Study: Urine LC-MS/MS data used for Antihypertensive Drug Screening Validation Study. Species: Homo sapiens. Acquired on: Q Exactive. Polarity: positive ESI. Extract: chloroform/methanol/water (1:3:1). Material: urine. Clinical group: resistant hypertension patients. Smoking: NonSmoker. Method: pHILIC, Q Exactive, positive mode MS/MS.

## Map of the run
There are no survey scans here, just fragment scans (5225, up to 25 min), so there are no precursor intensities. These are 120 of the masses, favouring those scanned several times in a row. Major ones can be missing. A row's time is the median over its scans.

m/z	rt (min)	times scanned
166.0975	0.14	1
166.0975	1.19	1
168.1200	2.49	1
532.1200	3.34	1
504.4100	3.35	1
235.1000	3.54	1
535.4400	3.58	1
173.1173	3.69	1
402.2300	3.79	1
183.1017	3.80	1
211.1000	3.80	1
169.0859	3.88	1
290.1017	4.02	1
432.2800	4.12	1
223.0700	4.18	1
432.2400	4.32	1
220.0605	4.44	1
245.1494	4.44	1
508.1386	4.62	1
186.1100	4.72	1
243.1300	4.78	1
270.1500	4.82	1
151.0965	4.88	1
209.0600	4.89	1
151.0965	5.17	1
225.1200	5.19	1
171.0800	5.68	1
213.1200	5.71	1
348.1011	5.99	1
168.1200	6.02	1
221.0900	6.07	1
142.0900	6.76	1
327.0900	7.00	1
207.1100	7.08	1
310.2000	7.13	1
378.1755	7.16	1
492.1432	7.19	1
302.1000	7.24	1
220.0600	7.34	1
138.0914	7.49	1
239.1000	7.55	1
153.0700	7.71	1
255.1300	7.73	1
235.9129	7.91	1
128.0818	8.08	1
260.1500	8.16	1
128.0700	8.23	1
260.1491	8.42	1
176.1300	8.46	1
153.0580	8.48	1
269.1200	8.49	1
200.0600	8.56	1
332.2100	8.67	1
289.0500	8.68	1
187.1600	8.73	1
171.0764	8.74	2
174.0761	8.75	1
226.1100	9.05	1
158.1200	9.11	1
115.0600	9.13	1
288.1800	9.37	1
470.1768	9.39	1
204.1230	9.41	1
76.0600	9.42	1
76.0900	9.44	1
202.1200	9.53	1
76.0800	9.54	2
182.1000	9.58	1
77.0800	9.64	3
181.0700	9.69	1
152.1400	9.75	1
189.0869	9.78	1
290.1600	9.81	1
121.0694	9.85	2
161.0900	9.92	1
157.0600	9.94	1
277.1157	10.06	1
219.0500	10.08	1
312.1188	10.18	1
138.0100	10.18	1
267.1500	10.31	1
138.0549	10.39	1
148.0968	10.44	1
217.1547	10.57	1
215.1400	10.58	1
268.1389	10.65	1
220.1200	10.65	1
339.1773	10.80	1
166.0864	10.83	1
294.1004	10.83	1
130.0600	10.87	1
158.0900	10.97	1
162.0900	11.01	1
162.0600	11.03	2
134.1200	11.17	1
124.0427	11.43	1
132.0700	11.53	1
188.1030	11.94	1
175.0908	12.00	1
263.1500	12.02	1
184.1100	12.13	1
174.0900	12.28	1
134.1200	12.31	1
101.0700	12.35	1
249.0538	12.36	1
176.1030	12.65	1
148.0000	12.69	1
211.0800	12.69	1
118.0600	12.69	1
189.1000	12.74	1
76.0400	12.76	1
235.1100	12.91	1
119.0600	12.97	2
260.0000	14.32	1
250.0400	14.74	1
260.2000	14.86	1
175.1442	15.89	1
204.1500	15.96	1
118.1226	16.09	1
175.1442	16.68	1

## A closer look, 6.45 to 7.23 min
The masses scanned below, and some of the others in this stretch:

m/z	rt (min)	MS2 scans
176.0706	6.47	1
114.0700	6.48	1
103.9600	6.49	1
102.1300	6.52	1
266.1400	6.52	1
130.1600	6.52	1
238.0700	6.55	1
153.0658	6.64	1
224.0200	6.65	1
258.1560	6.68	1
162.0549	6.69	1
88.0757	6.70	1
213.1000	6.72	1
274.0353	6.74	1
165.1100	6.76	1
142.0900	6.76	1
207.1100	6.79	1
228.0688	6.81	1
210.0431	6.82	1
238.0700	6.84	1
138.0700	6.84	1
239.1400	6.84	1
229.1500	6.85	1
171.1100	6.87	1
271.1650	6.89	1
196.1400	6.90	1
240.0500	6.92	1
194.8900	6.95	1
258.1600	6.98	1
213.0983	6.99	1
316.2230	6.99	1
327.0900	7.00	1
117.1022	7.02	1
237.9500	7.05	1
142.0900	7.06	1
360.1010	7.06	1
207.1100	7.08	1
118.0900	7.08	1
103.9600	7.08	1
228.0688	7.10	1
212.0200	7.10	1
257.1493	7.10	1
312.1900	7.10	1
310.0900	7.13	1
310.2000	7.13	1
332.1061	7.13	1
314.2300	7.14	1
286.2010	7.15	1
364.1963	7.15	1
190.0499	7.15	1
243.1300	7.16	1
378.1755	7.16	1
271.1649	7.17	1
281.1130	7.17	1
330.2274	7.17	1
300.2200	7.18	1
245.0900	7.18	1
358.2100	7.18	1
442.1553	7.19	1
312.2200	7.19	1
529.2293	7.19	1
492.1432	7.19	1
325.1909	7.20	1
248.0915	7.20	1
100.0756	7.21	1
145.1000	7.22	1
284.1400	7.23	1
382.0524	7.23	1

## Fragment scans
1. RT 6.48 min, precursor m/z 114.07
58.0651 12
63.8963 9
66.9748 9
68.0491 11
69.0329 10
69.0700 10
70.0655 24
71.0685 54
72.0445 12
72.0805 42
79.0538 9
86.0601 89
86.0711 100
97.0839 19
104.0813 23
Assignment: No formula scored well. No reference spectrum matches.

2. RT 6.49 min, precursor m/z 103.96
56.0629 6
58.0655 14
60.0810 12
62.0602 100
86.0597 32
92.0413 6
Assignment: No formula scored well. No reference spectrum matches.

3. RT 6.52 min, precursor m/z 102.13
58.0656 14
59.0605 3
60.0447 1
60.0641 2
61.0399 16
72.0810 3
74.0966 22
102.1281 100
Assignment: Small ions: 58.0656 C3H8N+. No formula scored well. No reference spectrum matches.

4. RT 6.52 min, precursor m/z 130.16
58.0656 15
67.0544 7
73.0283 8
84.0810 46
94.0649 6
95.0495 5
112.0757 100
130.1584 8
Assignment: Small ions: 58.0656 C3H8N+. No formula scored well. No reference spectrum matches.

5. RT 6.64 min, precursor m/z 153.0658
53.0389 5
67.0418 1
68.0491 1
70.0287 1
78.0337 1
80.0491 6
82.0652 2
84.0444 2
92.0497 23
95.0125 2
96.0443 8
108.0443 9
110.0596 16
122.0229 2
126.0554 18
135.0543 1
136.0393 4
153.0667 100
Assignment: [M+H]+ of C7H8N2O2. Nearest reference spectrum N1-Methyl-2-pyridone-5-carboxamide, OC(=N)c1ccc(=O)n(C)c1; the fit is partial, so an isomer is as likely.

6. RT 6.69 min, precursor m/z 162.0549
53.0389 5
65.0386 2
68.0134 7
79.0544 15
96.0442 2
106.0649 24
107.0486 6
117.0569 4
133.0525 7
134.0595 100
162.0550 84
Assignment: Small ions: 106.0649 C7H8N+, 79.0544 C6H7+, 68.0134 C3H2NO+. No formula scored well. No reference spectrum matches.

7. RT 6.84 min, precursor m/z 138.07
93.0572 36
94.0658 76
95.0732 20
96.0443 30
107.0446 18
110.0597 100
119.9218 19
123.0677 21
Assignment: No formula scored well. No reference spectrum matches.

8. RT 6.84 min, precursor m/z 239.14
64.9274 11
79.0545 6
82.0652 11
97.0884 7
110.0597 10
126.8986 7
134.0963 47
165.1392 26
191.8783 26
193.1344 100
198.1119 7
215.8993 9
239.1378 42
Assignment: Small ions: 134.0963 C9H12N+, 110.0597 C6H8NO+, 82.0652 C5H8N+, 79.0545 C6H7+. No formula scored well. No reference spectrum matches.

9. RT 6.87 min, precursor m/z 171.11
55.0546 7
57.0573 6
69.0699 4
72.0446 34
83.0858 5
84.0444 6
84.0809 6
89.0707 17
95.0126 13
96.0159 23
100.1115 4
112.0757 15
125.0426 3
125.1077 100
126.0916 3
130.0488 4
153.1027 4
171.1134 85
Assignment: Small ions: 89.0707 C3H9N2O+. No formula scored well. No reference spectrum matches.

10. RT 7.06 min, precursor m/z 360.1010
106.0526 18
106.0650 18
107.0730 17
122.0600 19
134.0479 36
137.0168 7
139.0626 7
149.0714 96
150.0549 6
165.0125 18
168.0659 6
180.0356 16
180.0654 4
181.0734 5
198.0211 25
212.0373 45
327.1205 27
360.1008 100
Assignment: Formula C17H17N3O4S, ion [M+H]+. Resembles Omeprazole sulfide 5-carboxylic acid (O(C)c1c(C(=O)O)cnc(CSc2nc3cc(OC)ccc3[nH]2)c1C) but not peak for peak; possibly an isomer.

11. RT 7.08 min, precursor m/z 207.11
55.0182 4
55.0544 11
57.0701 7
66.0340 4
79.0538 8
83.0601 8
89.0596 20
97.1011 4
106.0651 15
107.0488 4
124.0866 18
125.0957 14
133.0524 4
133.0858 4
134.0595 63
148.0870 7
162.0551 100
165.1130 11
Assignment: Small ions: 165.1130 C8H13N4+, 125.0957 C8H13O+, 89.0596 C4H9O2+, 79.0538 C6H7+, 55.0544 C4H7+. Commonly read as 89.0596 (polyethylene glycol unit), though other structures fit. No formula scored well. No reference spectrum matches.

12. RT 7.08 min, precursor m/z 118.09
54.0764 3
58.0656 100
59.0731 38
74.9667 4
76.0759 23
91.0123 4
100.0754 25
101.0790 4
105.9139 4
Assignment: No formula scored well. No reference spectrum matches.

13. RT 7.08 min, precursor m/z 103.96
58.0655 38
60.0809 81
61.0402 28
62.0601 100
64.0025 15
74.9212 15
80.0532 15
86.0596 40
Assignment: No formula scored well. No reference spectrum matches.

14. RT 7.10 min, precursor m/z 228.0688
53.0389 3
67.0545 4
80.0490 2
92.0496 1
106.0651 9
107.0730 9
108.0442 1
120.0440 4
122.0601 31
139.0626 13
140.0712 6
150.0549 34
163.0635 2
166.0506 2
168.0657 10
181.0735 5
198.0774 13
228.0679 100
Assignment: Small ions: 168.0657 C8H10NO3+, 122.0601 C7H8NO+, 120.0440 C7H6NO+, 106.0651 C7H8N+, 67.0545 C5H7+. No formula scored well. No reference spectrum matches.

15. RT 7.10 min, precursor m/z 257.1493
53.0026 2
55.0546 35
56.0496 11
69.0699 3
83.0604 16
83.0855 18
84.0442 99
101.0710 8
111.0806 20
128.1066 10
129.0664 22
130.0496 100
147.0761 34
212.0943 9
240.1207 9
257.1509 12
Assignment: [M+H]+ of C12H20N2O4; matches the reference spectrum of CCCCC=CC(=O)NC(CCC(N)=O)C(=O)O.

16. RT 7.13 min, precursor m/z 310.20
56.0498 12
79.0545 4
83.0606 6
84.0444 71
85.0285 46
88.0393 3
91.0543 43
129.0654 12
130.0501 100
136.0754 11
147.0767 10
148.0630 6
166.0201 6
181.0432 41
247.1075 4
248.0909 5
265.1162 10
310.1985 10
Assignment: [M+H]+ of CAR 10:3, C17H27NO4 (rule-based lipid annotation).

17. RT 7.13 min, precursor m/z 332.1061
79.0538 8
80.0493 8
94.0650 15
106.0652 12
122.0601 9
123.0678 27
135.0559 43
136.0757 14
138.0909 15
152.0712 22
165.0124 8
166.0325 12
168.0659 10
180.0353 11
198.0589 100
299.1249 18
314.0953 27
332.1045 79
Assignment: Small ions: 168.0659 C8H10NO3+, 138.0909 C8H12NO+, 136.0757 C8H10NO+, 106.0652 C7H8N+, 94.0650 C6H8N+. No formula scored well. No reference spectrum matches.

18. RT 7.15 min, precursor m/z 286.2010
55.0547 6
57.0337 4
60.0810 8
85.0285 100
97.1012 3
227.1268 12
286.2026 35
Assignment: Lipid CAR 8:1 (C15H27NO4, [M+H]+), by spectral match.

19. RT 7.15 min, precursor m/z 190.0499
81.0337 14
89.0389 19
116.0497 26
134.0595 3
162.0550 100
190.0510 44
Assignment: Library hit: Kynurenic acid; C10H7NO3; [M+H]+; O=C(O)c1cc(=O)c2ccccc2[nH]1.

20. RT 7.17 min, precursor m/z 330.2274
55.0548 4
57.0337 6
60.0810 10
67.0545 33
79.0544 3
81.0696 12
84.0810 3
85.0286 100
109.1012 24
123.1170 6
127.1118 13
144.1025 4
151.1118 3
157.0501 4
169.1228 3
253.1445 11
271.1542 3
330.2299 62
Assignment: Level 3: CAR 10:1;O | C17H31NO5 | [M+H]+.

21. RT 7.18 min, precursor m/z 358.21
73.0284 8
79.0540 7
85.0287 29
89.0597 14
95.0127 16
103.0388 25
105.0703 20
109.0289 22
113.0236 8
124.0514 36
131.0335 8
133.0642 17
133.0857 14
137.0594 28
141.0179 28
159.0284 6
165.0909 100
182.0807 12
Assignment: Small ions: 109.0289 C6H5O2+, 105.0703 C8H9+, 103.0388 C4H7O3+, 95.0127 C5H3O2+, 85.0287 C4H5O2+. No formula scored well. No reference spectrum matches.

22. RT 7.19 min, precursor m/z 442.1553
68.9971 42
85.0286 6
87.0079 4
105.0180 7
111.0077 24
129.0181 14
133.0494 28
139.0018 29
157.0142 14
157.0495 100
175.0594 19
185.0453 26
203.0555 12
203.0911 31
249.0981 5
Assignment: Small ions: 157.0495 C7H9O4+, 133.0494 C5H9O4+, 129.0181 C5H5O4+, 111.0077 C5H3O3+, 105.0180 C3H5O4+. No formula scored well. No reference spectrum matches.

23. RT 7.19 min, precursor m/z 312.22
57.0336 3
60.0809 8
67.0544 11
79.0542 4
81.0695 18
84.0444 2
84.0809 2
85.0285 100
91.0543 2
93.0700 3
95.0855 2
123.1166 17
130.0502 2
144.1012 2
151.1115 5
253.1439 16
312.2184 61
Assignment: Small ions: 123.1166 C9H15+, 85.0285 C4H5O2+, 81.0695 C6H9+, 67.0544 C5H7+, 60.0809 C3H10N+. Commonly read as 85.0285 (the acylcarnitine marker), though other structures fit. No formula scored well. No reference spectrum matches.

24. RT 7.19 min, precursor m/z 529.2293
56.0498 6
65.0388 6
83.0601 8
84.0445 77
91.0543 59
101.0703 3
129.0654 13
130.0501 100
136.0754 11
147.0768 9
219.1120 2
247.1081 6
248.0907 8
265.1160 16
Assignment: Small ions: 136.0754 C8H10NO+, 130.0501 C5H8NO3+, 129.0654 C5H9N2O2+, 91.0543 C7H7+, 84.0445 C4H6NO+. Commonly read as 91.0543 (benzyl or tropylium), 84.0445 (glutamate or glutamine fragment), though other structures fit. No formula scored well. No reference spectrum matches.

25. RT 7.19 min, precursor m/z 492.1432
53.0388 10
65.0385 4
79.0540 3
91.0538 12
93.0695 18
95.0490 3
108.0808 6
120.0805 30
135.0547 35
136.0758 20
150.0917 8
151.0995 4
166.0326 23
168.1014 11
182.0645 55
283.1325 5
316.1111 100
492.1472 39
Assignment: Small ions: 136.0758 C8H10NO+, 120.0805 C8H10N+, 93.0695 C7H9+, 91.0538 C7H7+, 53.0388 C4H5+. Commonly read as 136.0758 (tyrosine immonium), 120.0805 (phenylalanine immonium), though other structures fit. No formula scored well. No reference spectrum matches.

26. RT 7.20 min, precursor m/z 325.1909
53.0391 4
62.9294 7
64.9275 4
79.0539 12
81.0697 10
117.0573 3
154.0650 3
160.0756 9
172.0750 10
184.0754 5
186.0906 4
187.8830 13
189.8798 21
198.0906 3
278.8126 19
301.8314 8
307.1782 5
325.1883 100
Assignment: Small ions: 81.0697 C6H9+, 79.0539 C6H7+, 53.0391 C4H5+. No formula scored well. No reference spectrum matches.

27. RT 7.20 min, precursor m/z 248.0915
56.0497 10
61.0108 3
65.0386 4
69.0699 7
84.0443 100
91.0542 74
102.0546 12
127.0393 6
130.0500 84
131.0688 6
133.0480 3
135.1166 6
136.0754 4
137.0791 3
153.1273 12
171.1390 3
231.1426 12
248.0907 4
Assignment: Small ions: 130.0500 C5H8NO3+, 102.0546 C4H8NO2+, 91.0542 C7H7+, 84.0443 C4H6NO+, 56.0497 C3H6N+. Commonly read as 91.0542 (benzyl or tropylium), 84.0443 (glutamate or glutamine fragment), though other structures fit. No formula scored well. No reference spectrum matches.

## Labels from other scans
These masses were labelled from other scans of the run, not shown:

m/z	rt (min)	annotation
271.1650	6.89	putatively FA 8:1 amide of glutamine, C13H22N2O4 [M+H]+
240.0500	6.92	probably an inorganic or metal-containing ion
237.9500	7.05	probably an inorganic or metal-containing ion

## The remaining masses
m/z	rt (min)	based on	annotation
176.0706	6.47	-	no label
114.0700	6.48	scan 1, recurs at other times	no label (perhaps background, or a peak's tail)
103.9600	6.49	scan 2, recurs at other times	no label (perhaps background, or a peak's tail)
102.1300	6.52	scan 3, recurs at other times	no label (perhaps background, or a peak's tail)
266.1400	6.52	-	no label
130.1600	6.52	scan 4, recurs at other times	no label (perhaps background, or a peak's tail)
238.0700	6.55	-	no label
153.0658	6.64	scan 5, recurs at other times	tentatively N1-Methyl-2-pyridone-5-carboxamide or an isomer, C7H8N2O2 [M+H]+ (perhaps background, or a peak's tail)
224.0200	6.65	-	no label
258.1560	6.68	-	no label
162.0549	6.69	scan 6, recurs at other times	no label (perhaps background, or a peak's tail)
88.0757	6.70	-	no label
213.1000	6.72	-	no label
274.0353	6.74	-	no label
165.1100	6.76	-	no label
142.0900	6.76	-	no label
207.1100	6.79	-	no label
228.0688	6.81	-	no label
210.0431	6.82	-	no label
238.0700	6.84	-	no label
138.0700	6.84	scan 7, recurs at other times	no label (perhaps background, or a peak's tail)
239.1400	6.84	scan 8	no label
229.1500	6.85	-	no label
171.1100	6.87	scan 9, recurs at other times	no label (perhaps background, or a peak's tail)
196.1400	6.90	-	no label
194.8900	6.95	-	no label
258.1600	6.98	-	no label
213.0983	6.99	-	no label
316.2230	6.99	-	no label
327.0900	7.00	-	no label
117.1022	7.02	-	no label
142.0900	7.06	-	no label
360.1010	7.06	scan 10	tentatively Omeprazole sulfide 5-carboxylic acid or an isomer, C17H17N3O4S [M+H]+
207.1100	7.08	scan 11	no label
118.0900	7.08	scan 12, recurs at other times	no label (perhaps background, or a peak's tail)
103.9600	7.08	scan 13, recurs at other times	no label (perhaps background, or a peak's tail)
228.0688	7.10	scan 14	no label
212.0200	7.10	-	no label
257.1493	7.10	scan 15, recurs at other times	putatively CCCCC=CC(=O)NC(CCC(N)=O)C(=O)O, C12H20N2O4 [M+H]+ (perhaps background, or a peak's tail)
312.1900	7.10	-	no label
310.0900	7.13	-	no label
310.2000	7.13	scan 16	CAR 10:3, C17H27NO4 [M+H]+
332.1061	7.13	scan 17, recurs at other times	no label (perhaps background, or a peak's tail)
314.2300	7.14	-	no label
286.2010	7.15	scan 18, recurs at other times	putatively CAR 8:1, C15H27NO4 [M+H]+ (perhaps background, or a peak's tail)
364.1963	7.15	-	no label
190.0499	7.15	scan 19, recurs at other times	putatively Kynurenic acid, C10H7NO3 [M+H]+ (perhaps background, or a peak's tail)
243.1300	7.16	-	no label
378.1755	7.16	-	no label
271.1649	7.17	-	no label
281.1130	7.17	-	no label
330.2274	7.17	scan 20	CAR 10:1;O, C17H31NO5 [M+H]+
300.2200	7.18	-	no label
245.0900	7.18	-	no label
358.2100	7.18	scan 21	no label
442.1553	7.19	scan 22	no label
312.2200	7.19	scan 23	no label
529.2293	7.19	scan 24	no label
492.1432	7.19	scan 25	no label
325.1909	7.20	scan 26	no label
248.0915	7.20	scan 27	no label
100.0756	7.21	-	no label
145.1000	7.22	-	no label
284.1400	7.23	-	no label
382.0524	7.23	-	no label